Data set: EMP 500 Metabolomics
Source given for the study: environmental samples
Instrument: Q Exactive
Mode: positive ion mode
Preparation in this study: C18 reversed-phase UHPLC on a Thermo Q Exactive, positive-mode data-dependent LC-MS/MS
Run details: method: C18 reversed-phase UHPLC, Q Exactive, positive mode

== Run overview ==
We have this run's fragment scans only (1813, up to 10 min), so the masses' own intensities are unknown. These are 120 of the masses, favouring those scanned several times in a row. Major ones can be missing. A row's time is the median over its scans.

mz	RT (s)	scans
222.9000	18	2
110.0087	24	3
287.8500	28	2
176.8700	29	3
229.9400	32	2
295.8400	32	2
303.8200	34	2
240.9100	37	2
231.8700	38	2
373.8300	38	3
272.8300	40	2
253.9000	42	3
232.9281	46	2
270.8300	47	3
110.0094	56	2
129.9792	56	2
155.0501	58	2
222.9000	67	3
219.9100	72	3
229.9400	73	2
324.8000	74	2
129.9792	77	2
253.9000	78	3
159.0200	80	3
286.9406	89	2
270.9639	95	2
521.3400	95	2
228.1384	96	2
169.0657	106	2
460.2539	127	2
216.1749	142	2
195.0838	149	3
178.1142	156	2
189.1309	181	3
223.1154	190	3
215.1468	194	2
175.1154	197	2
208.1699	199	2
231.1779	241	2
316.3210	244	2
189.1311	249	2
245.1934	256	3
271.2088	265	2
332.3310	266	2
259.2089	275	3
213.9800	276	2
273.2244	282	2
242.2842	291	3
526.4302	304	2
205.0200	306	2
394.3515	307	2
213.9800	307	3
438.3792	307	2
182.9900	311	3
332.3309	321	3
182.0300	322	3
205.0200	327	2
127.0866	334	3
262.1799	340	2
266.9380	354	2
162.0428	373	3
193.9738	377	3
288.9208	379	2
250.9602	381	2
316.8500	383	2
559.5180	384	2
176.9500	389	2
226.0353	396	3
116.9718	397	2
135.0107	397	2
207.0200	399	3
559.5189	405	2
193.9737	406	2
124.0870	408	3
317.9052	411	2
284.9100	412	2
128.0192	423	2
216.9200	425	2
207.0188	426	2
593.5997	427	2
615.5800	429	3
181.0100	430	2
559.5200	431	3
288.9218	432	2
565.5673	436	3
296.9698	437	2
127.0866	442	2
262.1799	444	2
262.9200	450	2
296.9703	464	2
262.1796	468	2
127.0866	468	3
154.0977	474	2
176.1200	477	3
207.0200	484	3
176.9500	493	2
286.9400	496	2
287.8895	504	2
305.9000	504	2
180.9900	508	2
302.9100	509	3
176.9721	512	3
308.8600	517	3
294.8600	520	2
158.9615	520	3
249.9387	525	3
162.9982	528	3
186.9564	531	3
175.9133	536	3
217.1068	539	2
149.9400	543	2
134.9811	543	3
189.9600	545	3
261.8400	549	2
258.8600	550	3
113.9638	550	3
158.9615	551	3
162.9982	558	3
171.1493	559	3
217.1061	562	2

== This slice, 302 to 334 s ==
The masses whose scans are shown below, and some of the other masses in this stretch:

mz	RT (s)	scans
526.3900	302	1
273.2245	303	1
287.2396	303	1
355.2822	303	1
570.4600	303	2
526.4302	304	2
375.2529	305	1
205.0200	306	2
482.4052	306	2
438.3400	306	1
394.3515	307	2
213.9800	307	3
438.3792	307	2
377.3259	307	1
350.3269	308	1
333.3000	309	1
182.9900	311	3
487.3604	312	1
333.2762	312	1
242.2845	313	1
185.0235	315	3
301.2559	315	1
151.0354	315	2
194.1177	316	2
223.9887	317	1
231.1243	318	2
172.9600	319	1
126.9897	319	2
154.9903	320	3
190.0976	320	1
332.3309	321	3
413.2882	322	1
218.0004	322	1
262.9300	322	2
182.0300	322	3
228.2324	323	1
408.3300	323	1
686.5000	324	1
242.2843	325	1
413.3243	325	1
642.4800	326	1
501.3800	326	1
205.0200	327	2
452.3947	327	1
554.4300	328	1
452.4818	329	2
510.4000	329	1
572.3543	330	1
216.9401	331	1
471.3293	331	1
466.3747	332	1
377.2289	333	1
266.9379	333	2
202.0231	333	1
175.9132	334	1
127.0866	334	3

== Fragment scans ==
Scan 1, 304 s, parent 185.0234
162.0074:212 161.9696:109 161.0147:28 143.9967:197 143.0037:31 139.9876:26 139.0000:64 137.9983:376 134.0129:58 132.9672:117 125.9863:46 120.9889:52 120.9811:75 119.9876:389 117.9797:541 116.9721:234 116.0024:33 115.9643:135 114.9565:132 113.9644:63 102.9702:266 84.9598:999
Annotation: Likely inorganic or metal-containing ion.

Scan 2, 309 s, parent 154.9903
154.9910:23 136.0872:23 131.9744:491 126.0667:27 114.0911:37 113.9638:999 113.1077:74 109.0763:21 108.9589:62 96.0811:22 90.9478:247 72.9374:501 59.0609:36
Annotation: Likely inorganic or metal-containing ion.

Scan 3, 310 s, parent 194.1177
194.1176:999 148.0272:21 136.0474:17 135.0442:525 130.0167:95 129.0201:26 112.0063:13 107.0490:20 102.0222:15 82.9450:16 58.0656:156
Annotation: Composition C11H16NO2+; not identified further. A better scan would help confirm this.
Annotated peaks:
194.1176 = precursor
135.0442 = C8H7O2+
58.0656 = C3H8N+
Possible structures for C11H16NO2 [M]+ (probability):
14% (4-carboxyphenyl)methyl-trimethylazanium, C[N+](C)(C)Cc1ccc(C(=O)O)cc1
86% not listed

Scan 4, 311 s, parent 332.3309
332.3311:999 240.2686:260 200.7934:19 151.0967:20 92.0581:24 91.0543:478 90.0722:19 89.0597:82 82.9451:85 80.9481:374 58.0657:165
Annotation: Likely Benzyl-dimethyl-tetradecylammonium, CCCCCCCCCCCCCC[N+](C)(C)Cc1ccccc1 or a close isomer (C23H42N, [M]+). Likely class: Benzene and substituted derivatives. A better scan would help confirm this.
Annotated peaks:
332.3311 = precursor
240.2686 = C16H34N+
91.0543 = C7H7+
58.0657 = C3H8N+

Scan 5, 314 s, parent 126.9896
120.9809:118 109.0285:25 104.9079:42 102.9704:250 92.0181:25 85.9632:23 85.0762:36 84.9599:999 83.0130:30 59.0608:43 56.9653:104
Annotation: Likely inorganic or metal-containing ion.

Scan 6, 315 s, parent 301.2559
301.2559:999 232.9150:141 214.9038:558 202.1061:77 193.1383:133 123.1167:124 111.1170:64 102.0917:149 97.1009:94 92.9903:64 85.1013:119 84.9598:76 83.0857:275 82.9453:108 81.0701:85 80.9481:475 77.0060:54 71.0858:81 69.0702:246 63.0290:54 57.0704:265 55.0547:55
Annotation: No confident match or formula.

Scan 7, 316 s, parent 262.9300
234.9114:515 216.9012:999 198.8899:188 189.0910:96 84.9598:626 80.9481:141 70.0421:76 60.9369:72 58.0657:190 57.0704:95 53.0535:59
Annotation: Likely inorganic or metal-containing ion.

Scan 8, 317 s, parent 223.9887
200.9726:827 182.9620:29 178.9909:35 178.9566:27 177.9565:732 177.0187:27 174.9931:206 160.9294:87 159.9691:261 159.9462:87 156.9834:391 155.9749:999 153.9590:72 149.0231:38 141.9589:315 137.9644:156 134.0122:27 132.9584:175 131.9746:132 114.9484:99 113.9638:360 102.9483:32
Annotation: Likely inorganic or metal-containing ion.

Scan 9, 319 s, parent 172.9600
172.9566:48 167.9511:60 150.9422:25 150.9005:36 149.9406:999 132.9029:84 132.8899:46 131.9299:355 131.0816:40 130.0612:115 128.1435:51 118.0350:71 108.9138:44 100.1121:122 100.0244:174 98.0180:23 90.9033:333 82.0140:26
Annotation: Likely inorganic or metal-containing ion.

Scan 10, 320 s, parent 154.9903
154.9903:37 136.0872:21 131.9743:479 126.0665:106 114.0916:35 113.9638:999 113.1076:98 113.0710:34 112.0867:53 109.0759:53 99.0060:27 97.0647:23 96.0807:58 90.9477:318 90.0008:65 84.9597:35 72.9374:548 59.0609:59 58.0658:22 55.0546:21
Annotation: Likely inorganic or metal-containing ion.

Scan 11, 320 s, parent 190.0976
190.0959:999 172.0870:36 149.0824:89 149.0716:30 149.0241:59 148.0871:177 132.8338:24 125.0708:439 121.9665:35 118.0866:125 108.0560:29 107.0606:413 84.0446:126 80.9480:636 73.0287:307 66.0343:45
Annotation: Precursor loses C2H2O to 148.0871.

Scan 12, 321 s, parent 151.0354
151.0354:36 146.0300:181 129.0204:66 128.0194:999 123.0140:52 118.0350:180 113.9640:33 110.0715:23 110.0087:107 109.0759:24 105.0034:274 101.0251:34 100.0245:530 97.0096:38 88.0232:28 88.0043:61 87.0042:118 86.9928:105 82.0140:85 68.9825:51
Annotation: Probably not a sample metabolite as such: magnesium adduct ion, MgC5H7N2O2+.

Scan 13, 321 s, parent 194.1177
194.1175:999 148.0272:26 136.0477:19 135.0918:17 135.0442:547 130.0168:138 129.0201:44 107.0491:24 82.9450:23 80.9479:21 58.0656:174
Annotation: Composition C11H16NO2+; not identified further. A better scan would help confirm this.
Annotated peaks:
194.1175 = precursor
135.0442 = C8H7O2+
107.0491 = C7H7O+
58.0656 = C3H8N+
Possible structures for C11H16NO2 [M]+ (probability):
37% (4-carboxyphenyl)methyl-trimethylazanium, C[N+](C)(C)Cc1ccc(C(=O)O)cc1
63% not listed

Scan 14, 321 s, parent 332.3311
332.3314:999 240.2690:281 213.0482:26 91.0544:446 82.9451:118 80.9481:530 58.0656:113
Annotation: [M]+ of C23H42N: Benzyl-dimethyl-tetradecylammonium, CCCCCCCCCCCCCC[N+](C)(C)Cc1ccccc1, or an isomer much like it. Likely class: Benzene and substituted derivatives.
Annotated peaks:
332.3314 = precursor
240.2690 = C16H34N+
91.0544 = C7H7+
58.0656 = C3H8N+

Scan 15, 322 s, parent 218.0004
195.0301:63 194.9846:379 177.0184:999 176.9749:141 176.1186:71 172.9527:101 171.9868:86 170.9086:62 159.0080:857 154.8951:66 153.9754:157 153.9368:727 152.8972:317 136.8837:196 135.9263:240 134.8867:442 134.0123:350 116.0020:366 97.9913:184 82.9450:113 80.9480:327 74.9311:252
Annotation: Likely inorganic or metal-containing ion.

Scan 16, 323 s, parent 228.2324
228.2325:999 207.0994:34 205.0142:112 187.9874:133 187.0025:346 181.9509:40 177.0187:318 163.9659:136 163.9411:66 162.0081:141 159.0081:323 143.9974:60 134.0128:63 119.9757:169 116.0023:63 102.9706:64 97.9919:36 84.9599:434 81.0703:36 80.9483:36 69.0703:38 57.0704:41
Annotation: Composition C14H30NO+; not identified further. A better scan would help confirm this. Much of the strong signal is not assigned to this ion.

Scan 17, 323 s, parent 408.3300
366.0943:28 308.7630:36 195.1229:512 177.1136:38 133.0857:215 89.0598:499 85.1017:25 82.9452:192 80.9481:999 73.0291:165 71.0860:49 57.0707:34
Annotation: Ion formula probably C21H46NO6+. A better scan would help confirm this.
Annotated peaks:
195.1229 = C8H19O5+
73.0291 = C3H5O2+
71.0860 = C5H11+
Possible structures for C21H42O6 [M+NH4]+ (probability):
43% 2-[2-[2-(2-dodecoxyethoxy)ethoxy]ethoxy]ethyl formate, CCCCCCCCCCCCOCCOCCOCCOCCOC=O
57% not listed

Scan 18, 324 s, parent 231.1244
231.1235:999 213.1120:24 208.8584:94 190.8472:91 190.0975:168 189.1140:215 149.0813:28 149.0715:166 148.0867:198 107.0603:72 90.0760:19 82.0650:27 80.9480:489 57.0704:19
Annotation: Composition C12H15N4O+; not identified further. A better scan would help confirm this.
Annotated peaks:
231.1235 = precursor
190.0975 = C10H12N3O+
189.1140 = C10H13N4+
149.0715 = C8H9N2O+
148.0867 = C8H10N3+
107.0603 = C6H7N2+
82.0650 = C5H8N+

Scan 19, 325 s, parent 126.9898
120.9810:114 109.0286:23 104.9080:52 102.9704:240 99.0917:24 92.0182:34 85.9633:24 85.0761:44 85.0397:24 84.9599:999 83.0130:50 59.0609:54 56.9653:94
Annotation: Likely inorganic or metal-containing ion.

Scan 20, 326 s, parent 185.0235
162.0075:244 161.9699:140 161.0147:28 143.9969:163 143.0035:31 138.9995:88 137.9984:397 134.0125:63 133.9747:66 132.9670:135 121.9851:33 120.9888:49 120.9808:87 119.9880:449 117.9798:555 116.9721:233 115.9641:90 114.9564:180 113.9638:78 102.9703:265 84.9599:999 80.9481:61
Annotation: Likely inorganic or metal-containing ion.

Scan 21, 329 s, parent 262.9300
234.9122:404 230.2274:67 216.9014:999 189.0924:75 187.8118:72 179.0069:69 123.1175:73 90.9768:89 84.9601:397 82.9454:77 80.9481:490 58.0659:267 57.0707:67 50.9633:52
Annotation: Likely inorganic or metal-containing ion.

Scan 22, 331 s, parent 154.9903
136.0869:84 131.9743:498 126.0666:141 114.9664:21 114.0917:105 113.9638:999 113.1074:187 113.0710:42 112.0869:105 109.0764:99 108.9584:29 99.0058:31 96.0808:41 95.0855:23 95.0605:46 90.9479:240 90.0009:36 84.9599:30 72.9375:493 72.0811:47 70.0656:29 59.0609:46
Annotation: Likely inorganic or metal-containing ion.

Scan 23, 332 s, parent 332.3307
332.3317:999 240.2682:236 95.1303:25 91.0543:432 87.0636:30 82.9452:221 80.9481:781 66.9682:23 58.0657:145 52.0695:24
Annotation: [M]+ of C23H42N: Benzyl-dimethyl-tetradecylammonium, CCCCCCCCCCCCCC[N+](C)(C)Cc1ccccc1, or an isomer much like it.

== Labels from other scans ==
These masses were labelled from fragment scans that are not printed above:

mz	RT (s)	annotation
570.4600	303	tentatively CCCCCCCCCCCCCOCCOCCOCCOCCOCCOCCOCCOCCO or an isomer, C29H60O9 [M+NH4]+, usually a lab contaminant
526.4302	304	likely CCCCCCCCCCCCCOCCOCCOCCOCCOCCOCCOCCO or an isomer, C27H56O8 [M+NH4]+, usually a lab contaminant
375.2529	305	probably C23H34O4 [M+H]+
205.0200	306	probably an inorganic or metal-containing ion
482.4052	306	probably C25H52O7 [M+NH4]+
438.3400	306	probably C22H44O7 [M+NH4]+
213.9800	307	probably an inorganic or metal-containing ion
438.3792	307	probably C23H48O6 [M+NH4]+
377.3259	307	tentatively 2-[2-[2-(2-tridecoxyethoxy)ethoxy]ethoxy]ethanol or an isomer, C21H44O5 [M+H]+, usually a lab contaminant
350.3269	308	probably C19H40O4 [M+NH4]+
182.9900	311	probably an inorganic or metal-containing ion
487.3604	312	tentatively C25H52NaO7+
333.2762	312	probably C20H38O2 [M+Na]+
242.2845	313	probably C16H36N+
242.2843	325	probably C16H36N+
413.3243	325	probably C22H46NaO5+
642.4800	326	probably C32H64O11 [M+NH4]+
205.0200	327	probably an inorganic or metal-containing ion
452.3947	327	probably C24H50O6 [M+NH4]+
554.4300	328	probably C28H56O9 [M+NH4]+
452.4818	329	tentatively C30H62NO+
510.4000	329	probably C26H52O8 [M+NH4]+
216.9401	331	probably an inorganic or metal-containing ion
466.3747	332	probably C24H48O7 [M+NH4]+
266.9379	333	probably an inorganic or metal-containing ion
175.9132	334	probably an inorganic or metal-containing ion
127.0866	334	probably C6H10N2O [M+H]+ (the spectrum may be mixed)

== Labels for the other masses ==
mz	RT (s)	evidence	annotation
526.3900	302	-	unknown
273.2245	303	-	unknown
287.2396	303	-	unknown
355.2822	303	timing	probably [M+Na]+ of the molecule that gives 350.3269 (C19H40O4)
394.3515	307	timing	probably [M+NH4]+ of the molecule that gives 377.3259 (C21H44O5), usually a lab contaminant
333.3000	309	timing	probably [M+H]+ of the molecule that gives 350.3269 (C19H40O4)
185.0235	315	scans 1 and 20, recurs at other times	probably an inorganic or metal-containing ion (perhaps background, or a peak's tail)
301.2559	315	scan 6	unknown
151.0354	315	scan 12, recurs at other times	probably a magnesium adduct ion (perhaps background, or a peak's tail)
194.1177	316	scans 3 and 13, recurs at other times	probably C11H16NO2+ (perhaps background, or a peak's tail)
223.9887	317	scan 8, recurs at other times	probably an inorganic or metal-containing ion (perhaps background, or a peak's tail)
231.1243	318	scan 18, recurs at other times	probably C12H15N4O+ (perhaps background, or a peak's tail)
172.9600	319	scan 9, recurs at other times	probably an inorganic or metal-containing ion (perhaps background, or a peak's tail)
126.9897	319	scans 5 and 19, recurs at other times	probably an inorganic or metal-containing ion (perhaps background, or a peak's tail)
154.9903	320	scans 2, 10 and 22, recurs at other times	probably an inorganic or metal-containing ion (perhaps background, or a peak's tail)
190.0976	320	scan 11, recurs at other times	unknown (perhaps background, or a peak's tail)
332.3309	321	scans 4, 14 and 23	likely Benzyl-dimethyl-tetradecylammonium or an isomer, C23H42N [M]+, usually a lab contaminant
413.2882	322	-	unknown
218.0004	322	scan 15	probably an inorganic or metal-containing ion
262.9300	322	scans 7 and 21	probably an inorganic or metal-containing ion
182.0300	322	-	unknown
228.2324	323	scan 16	probably C14H30NO+ (the spectrum may be mixed)
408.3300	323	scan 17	tentatively C21H46NO6+
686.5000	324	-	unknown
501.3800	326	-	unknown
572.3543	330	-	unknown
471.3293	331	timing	probably [M+Na]+ of the molecule that gives 466.3747 (C24H48O7)
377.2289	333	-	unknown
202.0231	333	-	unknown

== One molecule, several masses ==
- At 307 s, 2 masses probably come from one molecule, tentatively 2-[2-[2-(2-tridecoxyethoxy)ethoxy]ethoxy]ethanol or an isomer (C21H44O5), usually a lab contaminant: 377.3259 [M+H]+ and 394.3515 [M+NH4]+.
- At 308 s, 3 masses probably come from one molecule, C19H40O4: 350.3269 [M+NH4]+, 333.3000 [M+H]+ and 355.2822 [M+Na]+.
- At 332 s, 2 masses probably come from one molecule, C24H48O7: 466.3747 [M+NH4]+ and 471.3293 [M+Na]+.